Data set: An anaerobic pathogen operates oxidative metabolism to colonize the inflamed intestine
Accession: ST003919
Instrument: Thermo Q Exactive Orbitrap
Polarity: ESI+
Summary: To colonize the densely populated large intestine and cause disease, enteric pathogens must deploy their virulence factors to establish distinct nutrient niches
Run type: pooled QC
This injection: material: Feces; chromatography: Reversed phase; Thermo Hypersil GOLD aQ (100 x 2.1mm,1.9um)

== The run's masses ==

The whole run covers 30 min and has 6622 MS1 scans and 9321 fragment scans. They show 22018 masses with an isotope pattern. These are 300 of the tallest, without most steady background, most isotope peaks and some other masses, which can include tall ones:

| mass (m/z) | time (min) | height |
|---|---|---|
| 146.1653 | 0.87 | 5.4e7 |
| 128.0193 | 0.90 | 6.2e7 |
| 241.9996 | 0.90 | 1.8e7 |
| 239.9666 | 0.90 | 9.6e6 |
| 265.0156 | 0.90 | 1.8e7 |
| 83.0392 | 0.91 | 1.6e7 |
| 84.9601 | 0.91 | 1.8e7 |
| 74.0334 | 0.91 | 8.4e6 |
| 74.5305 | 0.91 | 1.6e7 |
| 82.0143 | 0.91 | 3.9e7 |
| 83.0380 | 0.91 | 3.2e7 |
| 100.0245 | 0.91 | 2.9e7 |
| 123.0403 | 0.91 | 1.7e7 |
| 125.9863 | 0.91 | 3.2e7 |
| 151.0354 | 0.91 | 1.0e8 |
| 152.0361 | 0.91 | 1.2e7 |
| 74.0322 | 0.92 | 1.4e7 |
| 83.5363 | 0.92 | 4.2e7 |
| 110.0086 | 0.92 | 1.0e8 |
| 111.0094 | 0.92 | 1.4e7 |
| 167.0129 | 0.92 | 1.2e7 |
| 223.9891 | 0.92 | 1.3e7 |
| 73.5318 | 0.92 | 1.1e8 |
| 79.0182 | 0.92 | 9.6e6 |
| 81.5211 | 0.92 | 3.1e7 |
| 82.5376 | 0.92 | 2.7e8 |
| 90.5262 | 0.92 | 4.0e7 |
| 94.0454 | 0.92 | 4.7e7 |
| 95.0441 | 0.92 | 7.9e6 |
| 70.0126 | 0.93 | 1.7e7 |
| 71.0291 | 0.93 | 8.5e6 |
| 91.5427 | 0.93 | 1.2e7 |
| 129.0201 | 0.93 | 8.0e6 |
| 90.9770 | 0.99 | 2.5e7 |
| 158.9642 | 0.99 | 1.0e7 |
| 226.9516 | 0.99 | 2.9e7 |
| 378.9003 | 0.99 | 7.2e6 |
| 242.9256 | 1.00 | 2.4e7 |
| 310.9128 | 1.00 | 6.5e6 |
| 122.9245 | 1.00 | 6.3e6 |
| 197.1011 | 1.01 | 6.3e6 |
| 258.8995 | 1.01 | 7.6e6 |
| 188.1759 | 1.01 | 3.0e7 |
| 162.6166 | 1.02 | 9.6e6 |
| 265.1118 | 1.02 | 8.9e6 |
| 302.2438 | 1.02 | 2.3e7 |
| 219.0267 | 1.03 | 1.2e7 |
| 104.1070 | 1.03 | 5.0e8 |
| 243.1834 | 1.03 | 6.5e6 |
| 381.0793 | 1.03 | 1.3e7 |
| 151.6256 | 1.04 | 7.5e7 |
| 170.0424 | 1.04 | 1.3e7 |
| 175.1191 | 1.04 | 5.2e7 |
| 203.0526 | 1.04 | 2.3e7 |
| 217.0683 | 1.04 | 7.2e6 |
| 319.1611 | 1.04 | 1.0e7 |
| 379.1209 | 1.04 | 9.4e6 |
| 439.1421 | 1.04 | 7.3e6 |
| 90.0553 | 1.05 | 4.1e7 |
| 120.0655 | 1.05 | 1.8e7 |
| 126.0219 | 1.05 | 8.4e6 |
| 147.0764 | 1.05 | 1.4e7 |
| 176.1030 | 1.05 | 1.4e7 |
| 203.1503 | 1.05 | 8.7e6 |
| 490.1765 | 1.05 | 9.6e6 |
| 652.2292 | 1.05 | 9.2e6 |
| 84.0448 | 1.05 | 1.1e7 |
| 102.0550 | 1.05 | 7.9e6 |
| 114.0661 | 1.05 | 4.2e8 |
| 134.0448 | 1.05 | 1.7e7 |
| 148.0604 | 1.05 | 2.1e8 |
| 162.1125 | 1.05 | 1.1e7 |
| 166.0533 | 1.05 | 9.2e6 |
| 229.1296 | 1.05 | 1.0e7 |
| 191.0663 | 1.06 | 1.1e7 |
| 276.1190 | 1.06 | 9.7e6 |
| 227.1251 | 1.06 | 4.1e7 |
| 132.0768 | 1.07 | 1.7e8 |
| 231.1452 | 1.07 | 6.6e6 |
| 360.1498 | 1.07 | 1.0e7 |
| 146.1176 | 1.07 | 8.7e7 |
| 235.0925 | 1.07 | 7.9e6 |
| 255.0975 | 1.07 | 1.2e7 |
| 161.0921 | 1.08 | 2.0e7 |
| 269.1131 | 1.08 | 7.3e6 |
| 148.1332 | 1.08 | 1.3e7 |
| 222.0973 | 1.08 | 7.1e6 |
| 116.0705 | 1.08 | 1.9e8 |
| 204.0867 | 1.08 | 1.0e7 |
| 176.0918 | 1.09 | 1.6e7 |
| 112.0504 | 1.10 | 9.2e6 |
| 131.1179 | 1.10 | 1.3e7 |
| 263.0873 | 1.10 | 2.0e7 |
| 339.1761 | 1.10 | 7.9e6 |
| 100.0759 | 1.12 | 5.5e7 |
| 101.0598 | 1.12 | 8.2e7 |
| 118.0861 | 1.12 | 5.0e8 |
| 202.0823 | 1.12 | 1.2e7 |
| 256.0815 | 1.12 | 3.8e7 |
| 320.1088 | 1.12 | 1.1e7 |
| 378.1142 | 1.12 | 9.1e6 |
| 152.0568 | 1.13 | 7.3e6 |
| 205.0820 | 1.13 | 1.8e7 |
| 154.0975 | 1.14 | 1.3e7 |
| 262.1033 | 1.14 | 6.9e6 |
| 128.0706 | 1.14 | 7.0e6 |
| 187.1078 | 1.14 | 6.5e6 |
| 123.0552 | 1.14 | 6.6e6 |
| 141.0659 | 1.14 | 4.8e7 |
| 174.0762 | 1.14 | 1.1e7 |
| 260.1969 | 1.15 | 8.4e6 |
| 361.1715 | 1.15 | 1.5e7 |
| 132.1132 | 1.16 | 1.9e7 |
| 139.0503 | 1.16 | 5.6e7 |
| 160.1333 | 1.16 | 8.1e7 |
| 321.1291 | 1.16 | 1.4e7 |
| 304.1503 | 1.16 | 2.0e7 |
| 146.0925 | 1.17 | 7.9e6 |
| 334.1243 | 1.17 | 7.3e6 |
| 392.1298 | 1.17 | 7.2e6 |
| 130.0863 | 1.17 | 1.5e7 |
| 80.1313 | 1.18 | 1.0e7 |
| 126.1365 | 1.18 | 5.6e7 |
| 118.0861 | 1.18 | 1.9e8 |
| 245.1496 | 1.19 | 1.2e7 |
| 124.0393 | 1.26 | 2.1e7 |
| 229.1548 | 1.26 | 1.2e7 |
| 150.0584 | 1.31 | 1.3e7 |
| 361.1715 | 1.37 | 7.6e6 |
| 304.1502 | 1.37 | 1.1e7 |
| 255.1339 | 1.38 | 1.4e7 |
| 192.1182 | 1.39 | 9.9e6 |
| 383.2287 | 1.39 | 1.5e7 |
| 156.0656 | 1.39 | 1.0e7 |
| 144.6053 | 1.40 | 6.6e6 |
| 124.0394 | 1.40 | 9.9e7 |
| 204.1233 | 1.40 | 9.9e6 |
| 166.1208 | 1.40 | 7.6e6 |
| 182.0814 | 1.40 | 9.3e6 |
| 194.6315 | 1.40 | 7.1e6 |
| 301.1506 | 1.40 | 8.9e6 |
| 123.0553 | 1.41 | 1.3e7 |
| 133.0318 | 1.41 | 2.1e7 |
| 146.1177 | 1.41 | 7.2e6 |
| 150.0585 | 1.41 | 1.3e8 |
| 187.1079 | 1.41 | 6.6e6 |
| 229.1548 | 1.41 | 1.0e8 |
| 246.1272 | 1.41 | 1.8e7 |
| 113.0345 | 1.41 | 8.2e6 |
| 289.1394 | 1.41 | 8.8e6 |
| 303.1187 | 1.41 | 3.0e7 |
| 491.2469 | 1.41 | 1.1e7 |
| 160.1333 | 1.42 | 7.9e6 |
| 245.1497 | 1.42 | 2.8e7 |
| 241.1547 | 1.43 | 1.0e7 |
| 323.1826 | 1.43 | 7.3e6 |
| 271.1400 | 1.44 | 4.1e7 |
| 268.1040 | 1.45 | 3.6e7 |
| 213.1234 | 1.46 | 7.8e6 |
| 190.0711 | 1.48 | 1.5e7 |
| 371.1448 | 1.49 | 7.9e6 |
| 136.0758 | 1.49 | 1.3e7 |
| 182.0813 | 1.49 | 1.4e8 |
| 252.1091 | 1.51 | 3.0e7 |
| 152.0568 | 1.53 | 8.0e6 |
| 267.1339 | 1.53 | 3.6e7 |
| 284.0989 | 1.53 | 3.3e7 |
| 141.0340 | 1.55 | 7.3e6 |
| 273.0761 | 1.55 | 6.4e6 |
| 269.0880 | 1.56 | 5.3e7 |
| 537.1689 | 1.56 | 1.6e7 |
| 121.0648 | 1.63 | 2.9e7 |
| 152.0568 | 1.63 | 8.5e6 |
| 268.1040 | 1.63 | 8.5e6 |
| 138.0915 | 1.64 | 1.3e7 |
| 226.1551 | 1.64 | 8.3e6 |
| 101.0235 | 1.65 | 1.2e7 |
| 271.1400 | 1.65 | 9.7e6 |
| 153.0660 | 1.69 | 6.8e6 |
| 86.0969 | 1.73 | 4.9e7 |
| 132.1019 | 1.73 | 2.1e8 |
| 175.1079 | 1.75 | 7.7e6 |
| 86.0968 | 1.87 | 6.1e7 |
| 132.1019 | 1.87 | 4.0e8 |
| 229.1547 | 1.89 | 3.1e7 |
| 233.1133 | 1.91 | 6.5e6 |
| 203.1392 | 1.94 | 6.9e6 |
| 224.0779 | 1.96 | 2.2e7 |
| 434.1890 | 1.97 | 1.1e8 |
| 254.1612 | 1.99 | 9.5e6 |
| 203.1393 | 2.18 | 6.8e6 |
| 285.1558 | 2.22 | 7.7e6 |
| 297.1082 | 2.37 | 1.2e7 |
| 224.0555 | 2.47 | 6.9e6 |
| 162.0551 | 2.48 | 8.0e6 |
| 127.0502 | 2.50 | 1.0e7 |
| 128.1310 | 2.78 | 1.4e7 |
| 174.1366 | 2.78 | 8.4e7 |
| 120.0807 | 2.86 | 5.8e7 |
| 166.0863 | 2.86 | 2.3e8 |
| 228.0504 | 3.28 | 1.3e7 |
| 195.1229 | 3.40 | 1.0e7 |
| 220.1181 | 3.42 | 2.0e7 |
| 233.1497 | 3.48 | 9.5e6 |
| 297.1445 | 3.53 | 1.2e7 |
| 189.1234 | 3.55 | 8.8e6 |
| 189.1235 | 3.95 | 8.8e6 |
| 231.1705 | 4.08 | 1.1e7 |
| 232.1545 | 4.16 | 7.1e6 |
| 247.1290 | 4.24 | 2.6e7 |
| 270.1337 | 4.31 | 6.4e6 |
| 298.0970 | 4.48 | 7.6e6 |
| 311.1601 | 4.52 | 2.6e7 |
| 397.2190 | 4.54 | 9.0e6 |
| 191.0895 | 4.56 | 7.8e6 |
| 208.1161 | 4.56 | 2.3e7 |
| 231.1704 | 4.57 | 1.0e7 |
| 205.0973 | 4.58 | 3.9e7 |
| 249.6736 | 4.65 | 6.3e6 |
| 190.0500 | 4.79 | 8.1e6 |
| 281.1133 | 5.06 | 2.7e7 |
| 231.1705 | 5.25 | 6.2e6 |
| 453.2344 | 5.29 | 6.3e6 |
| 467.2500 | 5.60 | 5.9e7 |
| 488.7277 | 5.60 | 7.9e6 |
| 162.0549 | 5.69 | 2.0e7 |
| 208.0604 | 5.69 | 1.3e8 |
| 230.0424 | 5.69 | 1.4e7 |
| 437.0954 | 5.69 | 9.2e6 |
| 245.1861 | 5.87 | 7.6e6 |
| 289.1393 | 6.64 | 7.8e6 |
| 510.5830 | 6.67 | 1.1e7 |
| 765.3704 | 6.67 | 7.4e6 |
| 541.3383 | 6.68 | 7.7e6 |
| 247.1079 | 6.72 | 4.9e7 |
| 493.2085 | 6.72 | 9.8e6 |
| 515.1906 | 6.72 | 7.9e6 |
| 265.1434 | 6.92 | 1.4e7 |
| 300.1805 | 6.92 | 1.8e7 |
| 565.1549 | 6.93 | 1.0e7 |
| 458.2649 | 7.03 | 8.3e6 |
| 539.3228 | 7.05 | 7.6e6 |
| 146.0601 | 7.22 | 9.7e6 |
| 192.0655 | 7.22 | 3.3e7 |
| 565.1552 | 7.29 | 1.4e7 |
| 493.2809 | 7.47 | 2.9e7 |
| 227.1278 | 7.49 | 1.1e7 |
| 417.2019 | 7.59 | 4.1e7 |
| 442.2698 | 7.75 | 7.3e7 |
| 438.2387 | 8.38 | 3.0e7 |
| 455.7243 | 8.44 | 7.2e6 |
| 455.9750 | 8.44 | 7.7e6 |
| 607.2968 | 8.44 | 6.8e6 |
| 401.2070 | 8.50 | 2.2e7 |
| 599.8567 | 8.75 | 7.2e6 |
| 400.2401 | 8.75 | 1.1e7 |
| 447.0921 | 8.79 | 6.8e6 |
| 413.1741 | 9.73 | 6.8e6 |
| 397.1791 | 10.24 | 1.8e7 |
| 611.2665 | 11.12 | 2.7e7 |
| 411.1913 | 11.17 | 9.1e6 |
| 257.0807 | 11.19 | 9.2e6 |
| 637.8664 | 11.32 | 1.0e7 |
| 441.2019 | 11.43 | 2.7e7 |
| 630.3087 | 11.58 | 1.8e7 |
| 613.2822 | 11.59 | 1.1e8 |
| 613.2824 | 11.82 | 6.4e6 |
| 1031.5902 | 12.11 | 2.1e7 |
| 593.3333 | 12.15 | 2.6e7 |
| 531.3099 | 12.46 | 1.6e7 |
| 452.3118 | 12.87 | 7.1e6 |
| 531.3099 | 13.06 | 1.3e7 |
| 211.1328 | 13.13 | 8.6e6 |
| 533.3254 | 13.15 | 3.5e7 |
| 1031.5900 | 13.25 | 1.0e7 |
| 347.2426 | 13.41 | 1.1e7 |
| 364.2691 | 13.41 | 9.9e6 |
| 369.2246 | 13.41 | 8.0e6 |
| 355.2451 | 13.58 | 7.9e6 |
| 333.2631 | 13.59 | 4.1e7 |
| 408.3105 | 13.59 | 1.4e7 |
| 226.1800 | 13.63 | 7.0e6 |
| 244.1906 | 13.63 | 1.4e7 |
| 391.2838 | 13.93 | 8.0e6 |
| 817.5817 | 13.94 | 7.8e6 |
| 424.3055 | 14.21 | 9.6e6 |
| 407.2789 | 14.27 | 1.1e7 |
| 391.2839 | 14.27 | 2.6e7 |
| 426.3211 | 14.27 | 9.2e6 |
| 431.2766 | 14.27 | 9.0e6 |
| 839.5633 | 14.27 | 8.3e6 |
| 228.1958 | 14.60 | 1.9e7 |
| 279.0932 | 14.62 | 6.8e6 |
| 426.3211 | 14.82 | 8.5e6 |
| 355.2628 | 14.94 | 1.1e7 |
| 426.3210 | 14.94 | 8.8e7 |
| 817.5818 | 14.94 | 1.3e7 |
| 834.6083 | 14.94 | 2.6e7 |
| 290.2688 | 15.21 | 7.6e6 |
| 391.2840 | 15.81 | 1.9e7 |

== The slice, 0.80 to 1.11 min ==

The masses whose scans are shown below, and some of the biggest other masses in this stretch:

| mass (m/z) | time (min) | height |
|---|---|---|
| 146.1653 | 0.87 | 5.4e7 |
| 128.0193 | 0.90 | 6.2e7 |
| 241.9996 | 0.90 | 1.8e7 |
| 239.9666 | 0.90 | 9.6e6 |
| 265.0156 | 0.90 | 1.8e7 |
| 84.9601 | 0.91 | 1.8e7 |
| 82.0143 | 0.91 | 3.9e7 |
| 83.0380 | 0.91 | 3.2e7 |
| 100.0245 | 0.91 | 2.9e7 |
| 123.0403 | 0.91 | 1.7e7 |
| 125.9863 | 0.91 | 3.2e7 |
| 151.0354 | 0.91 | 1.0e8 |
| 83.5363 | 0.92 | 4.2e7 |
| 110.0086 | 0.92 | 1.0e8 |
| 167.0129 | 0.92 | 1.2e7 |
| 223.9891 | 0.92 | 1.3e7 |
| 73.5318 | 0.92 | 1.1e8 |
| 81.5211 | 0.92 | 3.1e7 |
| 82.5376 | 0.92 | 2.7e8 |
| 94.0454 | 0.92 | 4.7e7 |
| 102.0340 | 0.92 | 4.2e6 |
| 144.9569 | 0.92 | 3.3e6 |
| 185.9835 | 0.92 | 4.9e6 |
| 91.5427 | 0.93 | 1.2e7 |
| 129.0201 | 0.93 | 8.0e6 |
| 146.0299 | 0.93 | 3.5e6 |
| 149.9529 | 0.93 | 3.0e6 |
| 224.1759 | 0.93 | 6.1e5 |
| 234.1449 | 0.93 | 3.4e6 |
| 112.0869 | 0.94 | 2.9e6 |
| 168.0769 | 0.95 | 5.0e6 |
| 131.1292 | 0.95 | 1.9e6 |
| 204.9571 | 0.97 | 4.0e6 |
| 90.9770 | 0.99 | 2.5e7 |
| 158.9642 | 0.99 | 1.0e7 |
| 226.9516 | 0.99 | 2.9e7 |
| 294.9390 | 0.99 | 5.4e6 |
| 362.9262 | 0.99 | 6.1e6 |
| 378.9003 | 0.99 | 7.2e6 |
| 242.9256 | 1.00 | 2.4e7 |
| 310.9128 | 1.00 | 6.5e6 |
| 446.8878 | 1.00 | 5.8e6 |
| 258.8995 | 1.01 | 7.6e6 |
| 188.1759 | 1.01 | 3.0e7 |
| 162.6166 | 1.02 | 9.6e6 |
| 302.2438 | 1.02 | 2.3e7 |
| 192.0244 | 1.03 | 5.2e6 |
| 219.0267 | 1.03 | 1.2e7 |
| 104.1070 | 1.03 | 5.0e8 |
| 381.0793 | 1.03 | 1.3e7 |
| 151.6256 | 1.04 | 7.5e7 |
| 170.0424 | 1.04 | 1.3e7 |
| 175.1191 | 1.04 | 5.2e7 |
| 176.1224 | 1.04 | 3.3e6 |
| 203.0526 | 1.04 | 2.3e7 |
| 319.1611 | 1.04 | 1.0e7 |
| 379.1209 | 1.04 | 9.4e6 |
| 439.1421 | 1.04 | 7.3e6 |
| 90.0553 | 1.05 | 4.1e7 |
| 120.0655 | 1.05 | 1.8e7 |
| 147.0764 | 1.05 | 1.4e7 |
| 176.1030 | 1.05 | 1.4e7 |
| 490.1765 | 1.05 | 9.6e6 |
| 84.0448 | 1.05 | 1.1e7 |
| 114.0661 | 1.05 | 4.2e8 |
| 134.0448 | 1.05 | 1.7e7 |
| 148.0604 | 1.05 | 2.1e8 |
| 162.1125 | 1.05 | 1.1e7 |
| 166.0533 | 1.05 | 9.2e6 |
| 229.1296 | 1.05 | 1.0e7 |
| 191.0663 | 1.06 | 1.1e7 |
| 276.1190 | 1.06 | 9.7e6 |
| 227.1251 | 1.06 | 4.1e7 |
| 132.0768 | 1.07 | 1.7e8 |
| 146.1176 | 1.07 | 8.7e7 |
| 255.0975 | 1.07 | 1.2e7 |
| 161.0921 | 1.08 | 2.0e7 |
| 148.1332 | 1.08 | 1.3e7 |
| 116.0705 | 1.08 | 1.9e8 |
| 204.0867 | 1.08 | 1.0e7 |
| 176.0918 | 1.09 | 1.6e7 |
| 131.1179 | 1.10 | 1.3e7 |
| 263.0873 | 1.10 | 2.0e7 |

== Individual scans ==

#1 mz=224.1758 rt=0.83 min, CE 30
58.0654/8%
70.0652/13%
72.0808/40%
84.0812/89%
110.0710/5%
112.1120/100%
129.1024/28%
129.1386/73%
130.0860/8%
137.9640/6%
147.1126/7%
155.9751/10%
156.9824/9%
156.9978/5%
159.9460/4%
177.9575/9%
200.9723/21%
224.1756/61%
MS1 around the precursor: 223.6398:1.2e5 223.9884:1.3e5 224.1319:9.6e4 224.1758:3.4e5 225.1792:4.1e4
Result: Ion formula probably C12H22N3O+. (p = 0.58) The spectrum may be mixed.
Peaks:
58.0654: C3H8N+
70.0652: C4H8N+
72.0808: C4H10N+
84.0812: C5H10N+
110.0710: C5H8N3+
112.1120: C7H14N+
129.1024: C6H13N2O+ (loss of C6H9N)
129.1386: C7H17N2+ (loss of C5H5NO)
224.1756: C12H22N3O+ (precursor)

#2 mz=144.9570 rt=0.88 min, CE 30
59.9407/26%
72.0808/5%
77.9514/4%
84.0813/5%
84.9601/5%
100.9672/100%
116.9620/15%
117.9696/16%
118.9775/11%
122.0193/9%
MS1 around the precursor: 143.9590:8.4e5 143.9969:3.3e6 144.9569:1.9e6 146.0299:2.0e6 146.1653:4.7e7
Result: Reads as inorganic or metal-containing ion. (p = 0.80)

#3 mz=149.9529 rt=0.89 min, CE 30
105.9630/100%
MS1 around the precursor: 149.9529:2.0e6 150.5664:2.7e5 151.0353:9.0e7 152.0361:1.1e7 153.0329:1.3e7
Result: Reads as inorganic or metal-containing ion. (p = 0.80)

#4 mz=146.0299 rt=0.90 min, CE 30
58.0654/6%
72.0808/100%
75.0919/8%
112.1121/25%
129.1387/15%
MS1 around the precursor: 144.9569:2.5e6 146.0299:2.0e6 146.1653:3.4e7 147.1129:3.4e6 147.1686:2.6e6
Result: No confident match or formula. The spectrum may be mixed.

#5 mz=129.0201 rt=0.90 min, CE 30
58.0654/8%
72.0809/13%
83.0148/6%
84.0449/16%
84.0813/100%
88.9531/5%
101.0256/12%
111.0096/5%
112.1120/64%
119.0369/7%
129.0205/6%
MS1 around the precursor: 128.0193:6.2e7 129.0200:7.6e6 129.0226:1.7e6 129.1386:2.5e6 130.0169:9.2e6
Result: Precursor loses CO to 101.0256.

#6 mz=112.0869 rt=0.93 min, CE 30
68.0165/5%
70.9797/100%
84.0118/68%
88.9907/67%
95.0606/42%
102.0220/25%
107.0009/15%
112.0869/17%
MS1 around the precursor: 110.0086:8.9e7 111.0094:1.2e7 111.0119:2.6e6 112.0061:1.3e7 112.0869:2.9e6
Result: The ion is C5H10N3+. This scan alone may not settle the call. Some main peaks are unassigned, so the spectrum may be mixed. The spectrum may be mixed.

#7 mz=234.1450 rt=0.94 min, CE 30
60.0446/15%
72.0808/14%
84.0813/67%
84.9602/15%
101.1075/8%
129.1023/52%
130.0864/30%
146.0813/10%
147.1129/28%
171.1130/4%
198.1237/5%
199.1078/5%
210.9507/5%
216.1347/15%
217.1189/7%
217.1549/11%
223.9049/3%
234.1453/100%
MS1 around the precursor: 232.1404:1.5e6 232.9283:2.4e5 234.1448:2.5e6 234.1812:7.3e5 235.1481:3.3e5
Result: Likely Seryl-lysine, NCCCCC(NC(=O)C(N)CO)C(=O)O or a close isomer (C9H19N3O4, [M+H]+). (p = 0.75). Likely class: Carboxylic acids and derivatives.
Peaks:
60.0446: C2H6NO+
72.0808: C4H10N+
84.0813: C5H10N+
101.1075: C5H13N2+
129.1023: C6H13N2O+
130.0864: C6H12NO2+
146.0813: C6H12NO3+ (loss of C3H8N2O)
147.1129: C6H15N2O2+ (loss of C3H5NO2)
171.1130: C8H15N2O2+ (loss of CH5NO2)
198.1237: C9H16N3O2+ (loss of 2 H2O)
199.1078: C9H15N2O3+ (loss of H2O + NH3)
216.1347: C9H18N3O3+ (loss of H2O)
217.1189: C9H17N2O4+ (loss of NH3)
234.1453: C9H20N3O4+ (precursor)

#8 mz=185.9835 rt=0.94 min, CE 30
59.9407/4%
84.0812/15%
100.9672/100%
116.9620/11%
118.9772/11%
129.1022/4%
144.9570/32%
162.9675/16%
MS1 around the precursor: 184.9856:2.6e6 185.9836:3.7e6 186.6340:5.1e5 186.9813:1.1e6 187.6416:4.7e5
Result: Reads as inorganic or metal-containing ion. (p = 0.80)

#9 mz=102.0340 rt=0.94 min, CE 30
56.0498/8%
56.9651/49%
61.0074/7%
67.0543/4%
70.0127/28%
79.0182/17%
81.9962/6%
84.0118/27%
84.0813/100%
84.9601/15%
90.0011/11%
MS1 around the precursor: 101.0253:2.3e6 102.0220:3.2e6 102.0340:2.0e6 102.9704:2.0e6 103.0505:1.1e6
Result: Not annotated. The spectrum may be mixed.

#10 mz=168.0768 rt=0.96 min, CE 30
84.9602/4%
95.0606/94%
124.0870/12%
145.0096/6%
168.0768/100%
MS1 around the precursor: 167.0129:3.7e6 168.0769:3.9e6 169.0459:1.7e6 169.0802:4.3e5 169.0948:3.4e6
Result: Likely Spinacine, O=C(O)C1Cc2[nH]cnc2CN1 (C7H9N3O2, [M+H]+). (p = 0.84).
Peaks:
95.0606: C5H7N2+ (loss of C2H3NO2)
124.0870: C6H10N3+ (loss of CO2)
168.0768: C7H10N3O2+ (precursor)
Chance of each structure for C7H9N3O2 [M+H]+:
Spinacine, O=C(O)C1Cc2[nH]cnc2CN1 (0.84)
none of these (0.16)

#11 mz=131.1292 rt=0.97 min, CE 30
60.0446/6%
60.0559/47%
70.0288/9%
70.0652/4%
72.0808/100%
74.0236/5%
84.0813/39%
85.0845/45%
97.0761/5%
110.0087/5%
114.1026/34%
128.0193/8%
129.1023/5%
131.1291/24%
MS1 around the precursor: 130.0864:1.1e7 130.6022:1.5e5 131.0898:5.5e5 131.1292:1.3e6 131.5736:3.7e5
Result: Tentatively Agmatine, N=C(N)NCCCCN (C5H14N4, [M+H]+). The call may need more than this one scan. (p = 0.61).
Peaks:
70.0652: C4H8N+ (loss of CH7N3)
72.0808: C4H10N+ (loss of CH5N3)
114.1026: C5H12N3+ (loss of NH3)
131.1291: C5H15N4+ (precursor)
Chance of each structure for C5H14N4 [M+H]+:
Agmatine, N=C(N)NCCCCN (0.61)
none of these (0.39)

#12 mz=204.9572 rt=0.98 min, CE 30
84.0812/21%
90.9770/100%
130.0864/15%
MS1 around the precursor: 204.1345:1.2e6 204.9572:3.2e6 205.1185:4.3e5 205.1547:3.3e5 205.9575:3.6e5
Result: No confident match or formula.

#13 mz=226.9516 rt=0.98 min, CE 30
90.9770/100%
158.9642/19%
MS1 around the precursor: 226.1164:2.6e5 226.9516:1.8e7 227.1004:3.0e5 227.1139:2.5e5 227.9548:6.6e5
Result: Reads as salt cluster ion. (p = 0.97)

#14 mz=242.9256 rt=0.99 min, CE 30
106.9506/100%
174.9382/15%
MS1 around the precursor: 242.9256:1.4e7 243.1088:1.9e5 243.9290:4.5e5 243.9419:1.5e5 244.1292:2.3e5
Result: Probably not a sample metabolite as such: salt cluster ion, C3H3O6Na3K+. (p = 0.97)

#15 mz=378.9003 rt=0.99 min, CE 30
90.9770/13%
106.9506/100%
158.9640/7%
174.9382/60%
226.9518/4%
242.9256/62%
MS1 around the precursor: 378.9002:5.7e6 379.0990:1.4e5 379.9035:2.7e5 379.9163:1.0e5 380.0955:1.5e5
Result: Reads as inorganic or metal-containing ion. (p = 0.80)

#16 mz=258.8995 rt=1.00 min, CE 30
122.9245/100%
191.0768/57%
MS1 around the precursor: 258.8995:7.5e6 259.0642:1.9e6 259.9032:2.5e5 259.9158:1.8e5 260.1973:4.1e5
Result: Probably not a sample metabolite as such: salt cluster ion, C3HO4F3NaK2+. (p = 0.96)

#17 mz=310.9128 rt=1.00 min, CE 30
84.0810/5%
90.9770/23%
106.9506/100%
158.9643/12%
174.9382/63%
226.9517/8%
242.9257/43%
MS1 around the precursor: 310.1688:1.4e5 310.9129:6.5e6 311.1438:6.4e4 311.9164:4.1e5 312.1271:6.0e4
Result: Reads as inorganic or metal-containing ion. (p = 0.80)

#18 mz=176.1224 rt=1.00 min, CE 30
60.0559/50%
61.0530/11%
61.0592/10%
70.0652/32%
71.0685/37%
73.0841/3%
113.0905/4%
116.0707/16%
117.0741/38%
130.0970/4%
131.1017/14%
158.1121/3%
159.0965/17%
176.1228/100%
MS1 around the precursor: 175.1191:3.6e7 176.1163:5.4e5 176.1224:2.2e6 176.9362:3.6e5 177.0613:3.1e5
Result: The ion is C6H15N4O2+. The selected precursor is its M+1 isotope peak.

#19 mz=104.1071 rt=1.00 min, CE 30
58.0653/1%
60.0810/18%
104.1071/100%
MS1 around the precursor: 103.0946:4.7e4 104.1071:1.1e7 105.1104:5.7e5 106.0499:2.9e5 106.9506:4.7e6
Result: [M]+ of C5H14NO: Choline, C[N+](C)(C)CCO. (p = 0.93).
Peaks:
58.0653: C3H8N+ dimethyliminium
60.0810: C3H10N+ protonated trimethylamine
104.1071: C5H14NO+ (precursor)
Chance of each structure for C5H14NO [M]+:
Choline, C[N+](C)(C)CCO (0.93)
none of these (0.07)

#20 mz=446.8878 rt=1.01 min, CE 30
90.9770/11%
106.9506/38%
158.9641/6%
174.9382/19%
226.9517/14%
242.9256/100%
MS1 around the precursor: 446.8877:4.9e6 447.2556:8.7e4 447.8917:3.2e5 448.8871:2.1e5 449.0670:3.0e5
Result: Reads as inorganic or metal-containing ion. (p = 0.80)

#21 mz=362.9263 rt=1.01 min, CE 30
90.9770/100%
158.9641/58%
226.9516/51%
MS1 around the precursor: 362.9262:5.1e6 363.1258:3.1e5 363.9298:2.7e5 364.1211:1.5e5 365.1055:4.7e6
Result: Reads as salt cluster ion. (p = 0.80)

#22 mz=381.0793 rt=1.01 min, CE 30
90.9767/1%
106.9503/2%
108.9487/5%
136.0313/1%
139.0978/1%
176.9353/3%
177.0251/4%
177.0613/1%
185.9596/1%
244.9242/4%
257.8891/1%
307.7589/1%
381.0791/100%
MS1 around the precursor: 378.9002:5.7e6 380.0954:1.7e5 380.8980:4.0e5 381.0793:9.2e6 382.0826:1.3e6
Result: Reads as inorganic or metal-containing ion. (p = 0.80)

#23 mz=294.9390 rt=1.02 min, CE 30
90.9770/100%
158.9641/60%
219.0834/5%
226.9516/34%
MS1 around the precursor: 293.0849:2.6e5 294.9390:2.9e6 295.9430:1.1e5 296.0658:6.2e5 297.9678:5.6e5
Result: Reads as salt cluster ion. (p = 0.80)

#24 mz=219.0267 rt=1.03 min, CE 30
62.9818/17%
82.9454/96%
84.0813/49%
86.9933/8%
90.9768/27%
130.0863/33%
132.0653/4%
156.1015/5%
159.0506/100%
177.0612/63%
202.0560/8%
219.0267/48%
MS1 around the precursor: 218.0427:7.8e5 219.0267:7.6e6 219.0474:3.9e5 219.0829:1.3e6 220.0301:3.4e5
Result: Not annotated.

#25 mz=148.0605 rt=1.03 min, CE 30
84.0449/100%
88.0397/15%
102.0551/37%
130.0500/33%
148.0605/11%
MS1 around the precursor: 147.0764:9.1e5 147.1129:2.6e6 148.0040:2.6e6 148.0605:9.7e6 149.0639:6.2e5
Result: C5H9NO4, seen as [M+H]+. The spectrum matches glutamic acid, NC(CCC(=O)O)C(=O)O (MSI level 2). Class: Organic acids and derivatives > Carboxylic acids and derivatives.
Peaks:
84.0449: C4H6NO+ (loss of CH2O2 + H2O)
102.0551: C4H8NO2+ (loss of CH2O2)
130.0500: C5H8NO3+ (loss of H2O)
148.0605: C5H10NO4+ (precursor)

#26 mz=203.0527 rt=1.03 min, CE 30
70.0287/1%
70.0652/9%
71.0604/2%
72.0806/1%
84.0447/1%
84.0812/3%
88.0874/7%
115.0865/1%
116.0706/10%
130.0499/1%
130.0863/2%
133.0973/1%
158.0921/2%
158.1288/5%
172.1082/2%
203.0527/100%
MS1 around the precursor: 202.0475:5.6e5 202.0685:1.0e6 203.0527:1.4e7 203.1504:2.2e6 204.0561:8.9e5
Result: Low-mass fragments fit 130.0499 C5H8NO3+, 84.0447 C4H6NO+, 71.0604 C3H7N2+, 70.0287 C3H4NO+.

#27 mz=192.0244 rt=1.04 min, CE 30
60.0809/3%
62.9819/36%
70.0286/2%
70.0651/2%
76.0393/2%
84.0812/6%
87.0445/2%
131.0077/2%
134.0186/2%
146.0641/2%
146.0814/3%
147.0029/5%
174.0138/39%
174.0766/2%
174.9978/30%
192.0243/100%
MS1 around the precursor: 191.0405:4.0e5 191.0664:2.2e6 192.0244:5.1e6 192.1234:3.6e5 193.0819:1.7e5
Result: Comes out with scan 25, and the two masses fit one molecule, C5H9NO4, as [M+H]+ there and [M+2Na-H]+ here. Without that clue: Precursor loses NH3 to 174.9978, H2O to 174.0138, CH3NO to 147.0029, C5H7NO3 to 62.9819.

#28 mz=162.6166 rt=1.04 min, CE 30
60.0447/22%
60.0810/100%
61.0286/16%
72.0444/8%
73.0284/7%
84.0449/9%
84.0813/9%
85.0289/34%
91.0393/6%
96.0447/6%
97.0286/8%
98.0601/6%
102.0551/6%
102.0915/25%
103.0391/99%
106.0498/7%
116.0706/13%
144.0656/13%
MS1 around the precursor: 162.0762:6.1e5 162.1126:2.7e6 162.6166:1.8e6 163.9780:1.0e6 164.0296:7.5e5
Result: Reads as multiply charged ion. Another ion of the same compound would help confirm this. (p = 0.90) The spectrum may be mixed.

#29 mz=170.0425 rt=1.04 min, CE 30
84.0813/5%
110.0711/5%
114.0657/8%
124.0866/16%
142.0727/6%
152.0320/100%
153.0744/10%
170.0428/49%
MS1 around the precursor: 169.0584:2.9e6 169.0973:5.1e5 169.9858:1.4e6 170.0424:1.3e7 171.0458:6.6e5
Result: Appears at about the same time as scan 25, and the two masses fit one molecule, C5H9NO4, as [M+H]+ there and [M+Na]+ here. Tentatively glutamic acid, NC(CCC(=O)O)C(=O)O (C5H9NO4, [M+Na]+). (p = 0.53).
Peaks:
152.0320: C5H7NNaO3+ (loss of H2O)
170.0428: C5H9NNaO4+ (precursor)
Chance of each structure for C5H9NO4 [M+Na]+:
glutamic acid, NC(CCC(=O)O)C(=O)O (0.53)
3-(Carboxymethylamino)propanoic acid, O=C(O)CCNCC(=O)O (0.03)
none of these (0.44)

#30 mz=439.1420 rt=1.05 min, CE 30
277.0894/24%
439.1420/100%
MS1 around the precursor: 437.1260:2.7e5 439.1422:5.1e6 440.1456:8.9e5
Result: Ion formula probably C15H28NaO13+. (p = 0.53).
Peaks:
277.0894: C9H18NaO8+
439.1420: C15H28NaO13+ (precursor)
Chance of each structure for C15H28O13 [M+Na]+:
OCC(O)COC1OC(CO)C(OC2OC(CO)C(O)C(O)C2O)C(O)C1O (0.08)
OCC(O)COC1OC(COC2OC(CO)C(O)C(O)C2O)C(O)C(O)C1O (0.04)
OCC(O)COC1OC(C(O)CO)C(O)C1OC1OC(CO)C(O)C(O)C1O (0.04)
none of these (0.84)

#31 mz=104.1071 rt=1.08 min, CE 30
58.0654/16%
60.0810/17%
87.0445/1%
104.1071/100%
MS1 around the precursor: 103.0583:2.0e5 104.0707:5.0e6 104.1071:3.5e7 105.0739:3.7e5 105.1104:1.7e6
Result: [M]+ of C5H14NO: Choline, C[N+](C)(C)CCO. (p = 0.93). Likely class: Organonitrogen compounds.
Peaks:
58.0654: C3H8N+ dimethyliminium
60.0810: C3H10N+ protonated trimethylamine
104.1071: C5H14NO+ (precursor)
Chance of each structure for C5H14NO [M]+:
Choline, C[N+](C)(C)CCO (0.93)
none of these (0.07)

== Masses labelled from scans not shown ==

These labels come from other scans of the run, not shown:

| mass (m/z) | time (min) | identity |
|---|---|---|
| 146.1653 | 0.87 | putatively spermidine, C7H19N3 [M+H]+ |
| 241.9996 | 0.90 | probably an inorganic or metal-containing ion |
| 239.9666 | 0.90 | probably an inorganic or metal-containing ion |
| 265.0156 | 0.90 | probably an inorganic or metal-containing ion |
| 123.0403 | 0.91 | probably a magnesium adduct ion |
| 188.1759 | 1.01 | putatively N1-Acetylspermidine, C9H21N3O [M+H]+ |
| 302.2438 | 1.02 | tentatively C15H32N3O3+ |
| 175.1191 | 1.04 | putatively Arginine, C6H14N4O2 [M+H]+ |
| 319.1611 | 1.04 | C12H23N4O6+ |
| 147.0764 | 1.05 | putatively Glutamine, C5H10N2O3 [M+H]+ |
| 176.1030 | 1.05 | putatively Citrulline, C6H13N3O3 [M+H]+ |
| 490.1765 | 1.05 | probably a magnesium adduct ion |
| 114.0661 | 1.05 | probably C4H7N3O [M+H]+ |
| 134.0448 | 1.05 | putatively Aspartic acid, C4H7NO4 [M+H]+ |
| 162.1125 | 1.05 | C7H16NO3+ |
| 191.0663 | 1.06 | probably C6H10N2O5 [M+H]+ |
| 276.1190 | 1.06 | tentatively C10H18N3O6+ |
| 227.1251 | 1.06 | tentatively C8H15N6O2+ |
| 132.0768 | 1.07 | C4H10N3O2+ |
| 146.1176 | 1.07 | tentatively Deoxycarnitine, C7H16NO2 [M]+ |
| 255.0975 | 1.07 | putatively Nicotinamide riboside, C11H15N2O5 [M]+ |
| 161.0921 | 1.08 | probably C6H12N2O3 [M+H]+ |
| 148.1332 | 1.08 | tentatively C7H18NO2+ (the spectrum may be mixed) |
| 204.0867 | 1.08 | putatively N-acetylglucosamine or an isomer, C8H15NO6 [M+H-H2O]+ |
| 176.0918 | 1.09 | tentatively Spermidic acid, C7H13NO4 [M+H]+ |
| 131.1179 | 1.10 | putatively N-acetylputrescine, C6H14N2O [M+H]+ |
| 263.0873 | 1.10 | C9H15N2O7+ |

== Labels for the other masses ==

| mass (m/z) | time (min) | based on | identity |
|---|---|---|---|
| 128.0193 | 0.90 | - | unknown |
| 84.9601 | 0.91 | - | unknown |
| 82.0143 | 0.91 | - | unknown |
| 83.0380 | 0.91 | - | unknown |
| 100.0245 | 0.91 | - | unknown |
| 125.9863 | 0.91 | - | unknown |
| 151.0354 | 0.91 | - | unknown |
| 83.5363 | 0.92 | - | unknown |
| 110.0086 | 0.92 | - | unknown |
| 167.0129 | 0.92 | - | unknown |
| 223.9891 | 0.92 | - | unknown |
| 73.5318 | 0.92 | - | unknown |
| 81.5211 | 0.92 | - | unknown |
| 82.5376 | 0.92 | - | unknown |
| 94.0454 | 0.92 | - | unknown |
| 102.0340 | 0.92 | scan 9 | unknown |
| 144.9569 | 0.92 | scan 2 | probably an inorganic or metal-containing ion |
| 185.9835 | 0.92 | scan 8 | probably an inorganic or metal-containing ion |
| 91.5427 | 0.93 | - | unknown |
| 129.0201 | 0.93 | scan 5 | unknown |
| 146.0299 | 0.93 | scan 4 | unknown |
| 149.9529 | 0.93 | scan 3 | probably an inorganic or metal-containing ion |
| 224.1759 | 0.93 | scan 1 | tentatively C12H22N3O+ (the spectrum may be mixed) |
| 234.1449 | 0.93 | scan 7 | likely Seryl-lysine or an isomer, C9H19N3O4 [M+H]+ |
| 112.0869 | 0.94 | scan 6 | probably C5H10N3+ (the spectrum may be mixed) |
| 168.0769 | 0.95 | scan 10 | likely Spinacine, C7H9N3O2 [M+H]+ |
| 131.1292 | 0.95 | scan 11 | tentatively Agmatine, C5H14N4 [M+H]+ |
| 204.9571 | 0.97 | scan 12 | unknown |
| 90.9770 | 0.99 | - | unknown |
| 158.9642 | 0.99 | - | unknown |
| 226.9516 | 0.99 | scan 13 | probably a salt cluster ion |
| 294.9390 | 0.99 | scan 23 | probably a salt cluster ion |
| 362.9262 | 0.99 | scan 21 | probably a salt cluster ion |
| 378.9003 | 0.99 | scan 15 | probably an inorganic or metal-containing ion |
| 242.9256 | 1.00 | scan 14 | probably a salt cluster ion |
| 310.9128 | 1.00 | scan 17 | probably an inorganic or metal-containing ion |
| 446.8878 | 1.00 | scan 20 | probably an inorganic or metal-containing ion |
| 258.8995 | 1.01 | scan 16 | probably a salt cluster ion |
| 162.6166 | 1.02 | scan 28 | probably a multiply charged ion |
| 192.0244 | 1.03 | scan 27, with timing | probably [M+2Na-H]+ of the molecule that gives 148.0604 (putatively glutamic acid) |
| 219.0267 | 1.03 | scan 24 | unknown |
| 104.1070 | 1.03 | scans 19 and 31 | Choline, C5H14NO [M]+ |
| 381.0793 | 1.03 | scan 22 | probably an inorganic or metal-containing ion |
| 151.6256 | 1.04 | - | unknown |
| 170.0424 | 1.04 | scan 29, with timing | probably [M+Na]+ of the molecule that gives 148.0604 (putatively glutamic acid) |
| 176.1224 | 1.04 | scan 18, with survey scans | probably an isotope peak of 175.1191 |
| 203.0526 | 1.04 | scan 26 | unknown |
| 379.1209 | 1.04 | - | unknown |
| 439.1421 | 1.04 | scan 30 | tentatively C15H28NaO13+ |
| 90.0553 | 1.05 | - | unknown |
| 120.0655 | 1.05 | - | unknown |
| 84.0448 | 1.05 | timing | probably an in-source fragment of the molecule that gives 148.0604 (putatively glutamic acid) |
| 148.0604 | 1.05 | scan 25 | putatively glutamic acid, C5H9NO4 [M+H]+ |
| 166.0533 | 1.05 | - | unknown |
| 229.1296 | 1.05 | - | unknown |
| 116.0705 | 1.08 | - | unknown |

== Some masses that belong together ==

- At 1.05 min, 4 masses probably come from one molecule, putatively glutamic acid (C5H9NO4): 148.0604 [M+H]+, 170.0424 [M+Na]+, 192.0244 [M+2Na-H]+ and 84.0448 fragment.